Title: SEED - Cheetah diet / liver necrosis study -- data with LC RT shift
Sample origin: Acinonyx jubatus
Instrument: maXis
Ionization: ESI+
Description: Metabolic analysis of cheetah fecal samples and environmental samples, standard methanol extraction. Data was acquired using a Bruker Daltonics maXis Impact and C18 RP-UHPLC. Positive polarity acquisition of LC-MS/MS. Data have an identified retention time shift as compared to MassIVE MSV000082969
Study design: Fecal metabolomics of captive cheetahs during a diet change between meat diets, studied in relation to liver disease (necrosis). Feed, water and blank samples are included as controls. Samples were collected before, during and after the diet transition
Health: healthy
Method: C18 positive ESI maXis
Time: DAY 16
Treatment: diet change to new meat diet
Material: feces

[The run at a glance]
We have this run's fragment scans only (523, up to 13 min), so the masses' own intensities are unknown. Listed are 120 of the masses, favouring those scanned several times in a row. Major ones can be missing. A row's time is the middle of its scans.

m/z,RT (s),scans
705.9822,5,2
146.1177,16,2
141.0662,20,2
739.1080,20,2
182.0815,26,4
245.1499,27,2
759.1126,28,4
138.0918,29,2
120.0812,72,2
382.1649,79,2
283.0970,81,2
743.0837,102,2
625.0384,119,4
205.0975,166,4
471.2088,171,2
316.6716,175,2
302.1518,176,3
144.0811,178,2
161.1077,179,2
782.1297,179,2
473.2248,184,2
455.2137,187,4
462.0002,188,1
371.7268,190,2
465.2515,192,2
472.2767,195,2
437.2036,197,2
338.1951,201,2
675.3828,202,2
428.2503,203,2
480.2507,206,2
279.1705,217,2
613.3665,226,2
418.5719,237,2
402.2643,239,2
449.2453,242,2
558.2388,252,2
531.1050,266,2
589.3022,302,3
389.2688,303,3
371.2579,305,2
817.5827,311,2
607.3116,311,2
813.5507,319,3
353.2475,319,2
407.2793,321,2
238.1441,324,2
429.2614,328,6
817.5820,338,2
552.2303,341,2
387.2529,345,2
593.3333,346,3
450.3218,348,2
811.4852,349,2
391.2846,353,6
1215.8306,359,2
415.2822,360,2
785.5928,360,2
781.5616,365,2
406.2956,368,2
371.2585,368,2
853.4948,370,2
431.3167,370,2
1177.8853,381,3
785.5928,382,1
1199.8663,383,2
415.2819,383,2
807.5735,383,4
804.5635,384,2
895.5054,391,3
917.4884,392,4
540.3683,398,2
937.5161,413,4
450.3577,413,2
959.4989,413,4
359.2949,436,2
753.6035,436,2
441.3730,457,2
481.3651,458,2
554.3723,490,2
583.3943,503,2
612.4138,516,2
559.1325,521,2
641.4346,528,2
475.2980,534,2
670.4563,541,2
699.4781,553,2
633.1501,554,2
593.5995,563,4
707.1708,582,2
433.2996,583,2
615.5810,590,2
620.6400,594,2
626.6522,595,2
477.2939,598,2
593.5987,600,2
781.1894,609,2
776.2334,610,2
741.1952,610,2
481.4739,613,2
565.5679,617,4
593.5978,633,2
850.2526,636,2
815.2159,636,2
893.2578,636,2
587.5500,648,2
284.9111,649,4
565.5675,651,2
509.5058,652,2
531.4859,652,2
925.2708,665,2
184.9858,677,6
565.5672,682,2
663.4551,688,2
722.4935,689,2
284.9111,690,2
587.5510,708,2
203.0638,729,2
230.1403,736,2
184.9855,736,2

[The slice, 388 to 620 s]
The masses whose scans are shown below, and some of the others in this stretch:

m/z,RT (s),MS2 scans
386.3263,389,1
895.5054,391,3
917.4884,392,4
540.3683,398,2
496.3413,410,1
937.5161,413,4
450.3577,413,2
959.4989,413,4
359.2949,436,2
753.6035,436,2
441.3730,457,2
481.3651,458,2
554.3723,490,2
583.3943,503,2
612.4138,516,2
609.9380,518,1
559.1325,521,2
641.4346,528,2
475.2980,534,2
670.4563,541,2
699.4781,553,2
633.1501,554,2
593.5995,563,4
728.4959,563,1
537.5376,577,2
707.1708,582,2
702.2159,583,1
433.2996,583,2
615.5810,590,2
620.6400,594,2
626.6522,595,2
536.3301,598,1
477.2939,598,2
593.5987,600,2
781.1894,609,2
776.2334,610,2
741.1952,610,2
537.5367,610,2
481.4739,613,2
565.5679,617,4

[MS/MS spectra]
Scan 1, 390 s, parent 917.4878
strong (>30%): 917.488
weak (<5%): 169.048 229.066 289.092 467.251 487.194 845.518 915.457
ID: Ion formula probably C47H74NaO16+. A better scan would help confirm this.
Annotated peaks:
  169.048 C6H10NaO4+
  229.066 C17H9O+
  289.092 C12H17O8+
  467.251 C21H39O11+
  487.194 C24H32NaO9+
  917.488 precursor

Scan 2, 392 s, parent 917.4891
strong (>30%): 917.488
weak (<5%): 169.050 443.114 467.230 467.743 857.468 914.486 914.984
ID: Ion formula probably C47H74NaO16+. A better scan would help confirm this.
Annotated peaks:
  169.050 C8H9O4+
  443.114 C26H19O7+
  467.230 C24H35O9+
  857.468 C45H70NaO14+ (loss of C2H4O2)
  917.488 precursor

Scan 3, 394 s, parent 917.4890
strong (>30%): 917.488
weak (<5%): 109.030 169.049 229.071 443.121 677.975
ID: Ion formula probably C47H74NaO16+. A better scan would help confirm this.
Annotated peaks:
  109.030 C6H5O2+
  169.049 C8H9O4+
  229.071 C10H13O6+
  443.121 C19H23O12+
  917.488 precursor

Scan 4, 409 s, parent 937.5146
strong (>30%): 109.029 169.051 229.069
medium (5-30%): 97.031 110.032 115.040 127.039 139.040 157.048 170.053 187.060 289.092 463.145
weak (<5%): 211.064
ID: The ion is C49H77O17+. Class: Prenol lipids. A better scan would help confirm this.
Annotated peaks:
  109.029 C6H5O2+
  115.040 C5H7O3+
  127.039 C6H7O3+
  139.040 C7H7O3+
  187.060 C8H11O5+
  289.092 C12H17O8+
  463.145 C19H27O13+

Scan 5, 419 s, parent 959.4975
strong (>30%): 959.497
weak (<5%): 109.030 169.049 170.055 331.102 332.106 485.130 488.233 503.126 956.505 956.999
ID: C49H76NaO17+; most likely C49H76O17 as [M+Na]+. No structure assigned. Another ion of the same compound would help confirm this.
Annotated peaks:
  169.049 C8H9O4+
  331.102 C12H20NaO9+
  332.106 C21H16O4+•
  959.497 precursor

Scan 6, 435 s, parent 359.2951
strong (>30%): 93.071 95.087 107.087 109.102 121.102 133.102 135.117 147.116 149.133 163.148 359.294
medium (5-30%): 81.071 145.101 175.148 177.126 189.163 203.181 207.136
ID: [M+H-H2O]+ of C24H40O3; best candidate, uncertain: Lithocholic acid, CC(CCC(=O)O)C1CCC2C3CCC4CC(O)CCC4(C)C3CCC12C. Class: Steroids and steroid derivatives.
Candidates for C24H40O3 [M+H-H2O]+, with the chance of each:
  Lithocholic acid, CC(CCC(=O)O)C1CCC2C3CCC4CC(O)CCC4(C)C3CCC12C, p=59%
  CC(CCC(=O)O)C1CCC2C3CCC4CCCC(O)C4(C)C3CCC12C, p=4%
  7alpha-Hydroxy-5beta-cholan-24-oic Acid, CC(CCC(=O)O)C1CCC2C3C(O)CC4CCCCC4(C)C3CCC12C, p=3%
  other, p=34%
Annotated peaks:
  81.071 C6H9+
  109.102 C8H13+
  121.102 C9H13+
  133.102 C10H13+
  135.117 C10H15+
  145.101 C11H13+
  149.133 C11H17+
  163.148 C12H19+ (loss of C12H20O2)
  175.148 C13H19+ (loss of C11H20O2)
  189.163 C14H21+ (loss of C10H18O2)
  203.181 C15H23+ (loss of C9H16O2)
  359.294 precursor

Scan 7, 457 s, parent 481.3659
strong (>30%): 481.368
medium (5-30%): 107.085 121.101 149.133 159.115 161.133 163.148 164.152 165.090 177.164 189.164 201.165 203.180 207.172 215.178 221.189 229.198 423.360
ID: C30H50NaO3+; most likely C30H50O3 as [M+Na]+. No structure assigned.
Annotated peaks:
  107.085 C8H11+
  121.101 C9H13+
  149.133 C11H17+
  161.133 C12H17+
  163.148 C12H19+
  177.164 C13H21+
  189.164 C14H21+
  203.180 C15H23+
  207.172 C12H24NaO+
  221.189 C13H26NaO+
  423.360 C28H48NaO+ (loss of C2H2O2)
  481.368 precursor

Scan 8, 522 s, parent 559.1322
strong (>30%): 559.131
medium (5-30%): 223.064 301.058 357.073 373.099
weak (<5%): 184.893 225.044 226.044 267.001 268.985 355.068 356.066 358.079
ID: Likely siloxane background ion. A better scan would help confirm this.

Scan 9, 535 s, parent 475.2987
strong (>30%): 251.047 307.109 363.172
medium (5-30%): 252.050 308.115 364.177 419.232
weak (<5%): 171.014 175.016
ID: C28H44O4P+; most likely C28H43O4P as [M+H]+. No structure assigned.

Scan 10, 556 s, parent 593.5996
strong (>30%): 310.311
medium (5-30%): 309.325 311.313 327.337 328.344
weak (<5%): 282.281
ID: Likely CCCCCCCCCCCCCCCCCC(=O)NCCNC(=O)CCCCCCCCCCCCCCCCC or a close isomer (C38H76N2O2, [M+H]+). Class: Fatty Acyls.
Annotated peaks:
  310.311 C20H40NO+

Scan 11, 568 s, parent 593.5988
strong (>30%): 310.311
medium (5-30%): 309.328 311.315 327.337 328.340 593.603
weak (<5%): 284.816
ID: Likely CCCCCCCCCCCCCCCCCC(=O)NCCNC(=O)CCCCCCCCCCCCCCCCC or a close isomer (C38H76N2O2, [M+H]+). Class: Fatty Acyls.
Annotated peaks:
  309.328 C20H41N2+
  310.311 C20H40NO+
  327.337 C20H43N2O+
  593.603 precursor

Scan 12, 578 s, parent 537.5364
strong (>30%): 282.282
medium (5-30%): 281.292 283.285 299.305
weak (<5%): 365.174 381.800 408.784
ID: The ion is C34H69N2O2+. A better scan would help confirm this.

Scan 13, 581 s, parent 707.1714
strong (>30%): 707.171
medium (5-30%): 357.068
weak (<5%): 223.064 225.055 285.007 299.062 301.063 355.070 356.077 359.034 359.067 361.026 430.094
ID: Likely siloxane background ion.

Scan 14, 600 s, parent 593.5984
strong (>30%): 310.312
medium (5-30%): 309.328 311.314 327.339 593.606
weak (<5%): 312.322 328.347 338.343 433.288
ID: Likely CCCCCCCCCCCCCCCCCC(=O)NCCNC(=O)CCCCCCCCCCCCCCCCC or a close isomer (C38H76N2O2, [M+H]+). Class: Fatty Acyls.
Annotated peaks:
  309.328 C20H41N2+
  310.312 C20H40NO+
  327.339 C20H43N2O+
  593.606 precursor

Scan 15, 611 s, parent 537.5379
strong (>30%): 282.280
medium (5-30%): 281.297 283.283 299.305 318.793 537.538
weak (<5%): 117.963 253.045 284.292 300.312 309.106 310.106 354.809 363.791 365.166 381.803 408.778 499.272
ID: [M+H]+ of C34H68N2O2; a weak lead is N-[2-(hexadecanoylamino)ethyl]hexadecanamide, CCCCCCCCCCCCCCCC(=O)NCCNC(=O)CCCCCCCCCCCCCCC or something close to it. A better scan would help confirm this.
Annotated peaks:
  281.297 C18H37N2+
  282.280 C18H36NO+
  537.538 precursor

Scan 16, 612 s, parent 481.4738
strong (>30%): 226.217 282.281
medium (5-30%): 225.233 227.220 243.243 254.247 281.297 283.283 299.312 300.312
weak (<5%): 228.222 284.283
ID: C30H61N2O2+; most likely C30H60N2O2 as [M+H]+. No structure assigned.

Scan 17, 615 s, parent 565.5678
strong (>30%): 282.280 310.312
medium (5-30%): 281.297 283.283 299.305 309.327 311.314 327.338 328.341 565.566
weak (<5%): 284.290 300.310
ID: Likely N-[2-(hexadecanoylamino)ethyl]octadecanamide, CCCCCCCCCCCCCCCCCC(=O)NCCNC(=O)CCCCCCCCCCCCCCC or a close isomer (C36H72N2O2, [M+H]+). Class: Fatty Acyls.
Annotated peaks:
  282.280 C18H36NO+
  309.327 C20H41N2+
  310.312 C20H40NO+
  327.338 C20H43N2O+
  565.566 precursor

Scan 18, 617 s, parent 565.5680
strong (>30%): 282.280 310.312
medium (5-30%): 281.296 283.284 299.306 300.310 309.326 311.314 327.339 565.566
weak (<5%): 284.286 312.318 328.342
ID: Likely N-[2-(hexadecanoylamino)ethyl]octadecanamide, CCCCCCCCCCCCCCCCCC(=O)NCCNC(=O)CCCCCCCCCCCCCCC or a close isomer (C36H72N2O2, [M+H]+). Class: Fatty Acyls.
Annotated peaks:
  281.296 C18H37N2+
  282.280 C18H36NO+
  299.306 C18H39N2O+
  309.326 C20H41N2+
  310.312 C20H40NO+
  327.339 C20H43N2O+
  565.566 precursor

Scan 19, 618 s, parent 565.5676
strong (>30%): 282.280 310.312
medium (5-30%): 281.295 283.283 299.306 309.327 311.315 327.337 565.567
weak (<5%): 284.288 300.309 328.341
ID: Likely N-[2-(hexadecanoylamino)ethyl]octadecanamide, CCCCCCCCCCCCCCCCCC(=O)NCCNC(=O)CCCCCCCCCCCCCCC or a close isomer (C36H72N2O2, [M+H]+). Class: Fatty Acyls.
Annotated peaks:
  281.295 C18H37N2+
  282.280 C18H36NO+
  299.306 C18H39N2O+
  309.327 C20H41N2+
  310.312 C20H40NO+
  327.337 C20H43N2O+
  565.567 precursor

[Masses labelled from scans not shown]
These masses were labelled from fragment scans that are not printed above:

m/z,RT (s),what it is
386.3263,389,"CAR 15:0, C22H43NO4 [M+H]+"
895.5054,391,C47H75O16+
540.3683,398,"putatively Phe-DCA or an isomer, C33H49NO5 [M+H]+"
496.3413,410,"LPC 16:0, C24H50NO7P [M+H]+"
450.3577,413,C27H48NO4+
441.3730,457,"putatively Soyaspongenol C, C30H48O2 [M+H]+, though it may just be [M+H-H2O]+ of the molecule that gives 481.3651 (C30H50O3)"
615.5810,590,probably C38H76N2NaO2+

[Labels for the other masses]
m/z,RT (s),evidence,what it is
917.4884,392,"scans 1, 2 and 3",tentatively C47H74NaO16+
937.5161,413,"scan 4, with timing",probably [M+H]+ of the molecule that gives 959.4989 (C49H76O17)
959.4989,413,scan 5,probably C49H76O17 [M+Na]+
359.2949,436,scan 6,"tentatively Lithocholic acid, C24H40O3 [M+H-H2O]+"
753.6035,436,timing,probably [2M+H]+ of the molecule that gives 359.2949 (tentatively Lithocholic acid)
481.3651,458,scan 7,probably C30H50O3 [M+Na]+
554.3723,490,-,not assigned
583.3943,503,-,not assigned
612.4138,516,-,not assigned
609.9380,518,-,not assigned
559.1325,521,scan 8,probably a siloxane background ion
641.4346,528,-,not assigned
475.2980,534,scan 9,probably C28H43O4P [M+H]+
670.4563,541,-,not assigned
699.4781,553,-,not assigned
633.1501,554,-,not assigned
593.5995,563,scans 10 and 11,"likely CCCCCCCCCCCCCCCCCC(=O)NCCNC(=O)CCCCCCCCCCCCCCCCC or an isomer, C38H76N2O2 [M+H]+, usually a lab contaminant"
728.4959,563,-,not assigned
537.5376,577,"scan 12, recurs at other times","probably C34H69N2O2+ (perhaps background, or a peak's tail)"
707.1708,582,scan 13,probably a siloxane background ion
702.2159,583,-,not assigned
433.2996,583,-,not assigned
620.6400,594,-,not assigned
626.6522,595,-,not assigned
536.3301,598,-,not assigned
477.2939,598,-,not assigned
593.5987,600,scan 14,"likely CCCCCCCCCCCCCCCCCC(=O)NCCNC(=O)CCCCCCCCCCCCCCCCC or an isomer, C38H76N2O2 [M+H]+, usually a lab contaminant"
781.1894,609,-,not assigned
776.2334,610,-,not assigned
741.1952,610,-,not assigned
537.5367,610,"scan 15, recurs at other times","tentatively N-[2-(hexadecanoylamino)ethyl]hexadecanamide or an isomer, C34H68N2O2 [M+H]+, usually a lab contaminant (perhaps background, or a peak's tail)"
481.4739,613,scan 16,probably C30H60N2O2 [M+H]+
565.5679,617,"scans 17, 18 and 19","likely N-[2-(hexadecanoylamino)ethyl]octadecanamide or an isomer, C36H72N2O2 [M+H]+, usually a lab contaminant"

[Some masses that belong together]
- At 413 s, 2 masses probably come from one molecule, C49H76O17: 959.4989 [M+Na]+ and 937.5161 [M+H]+.
- At 436 s, 2 masses probably come from one molecule, tentatively Lithocholic acid (C24H40O3): 359.2949 [M+H-H2O]+ and 753.6035 [2M+H]+.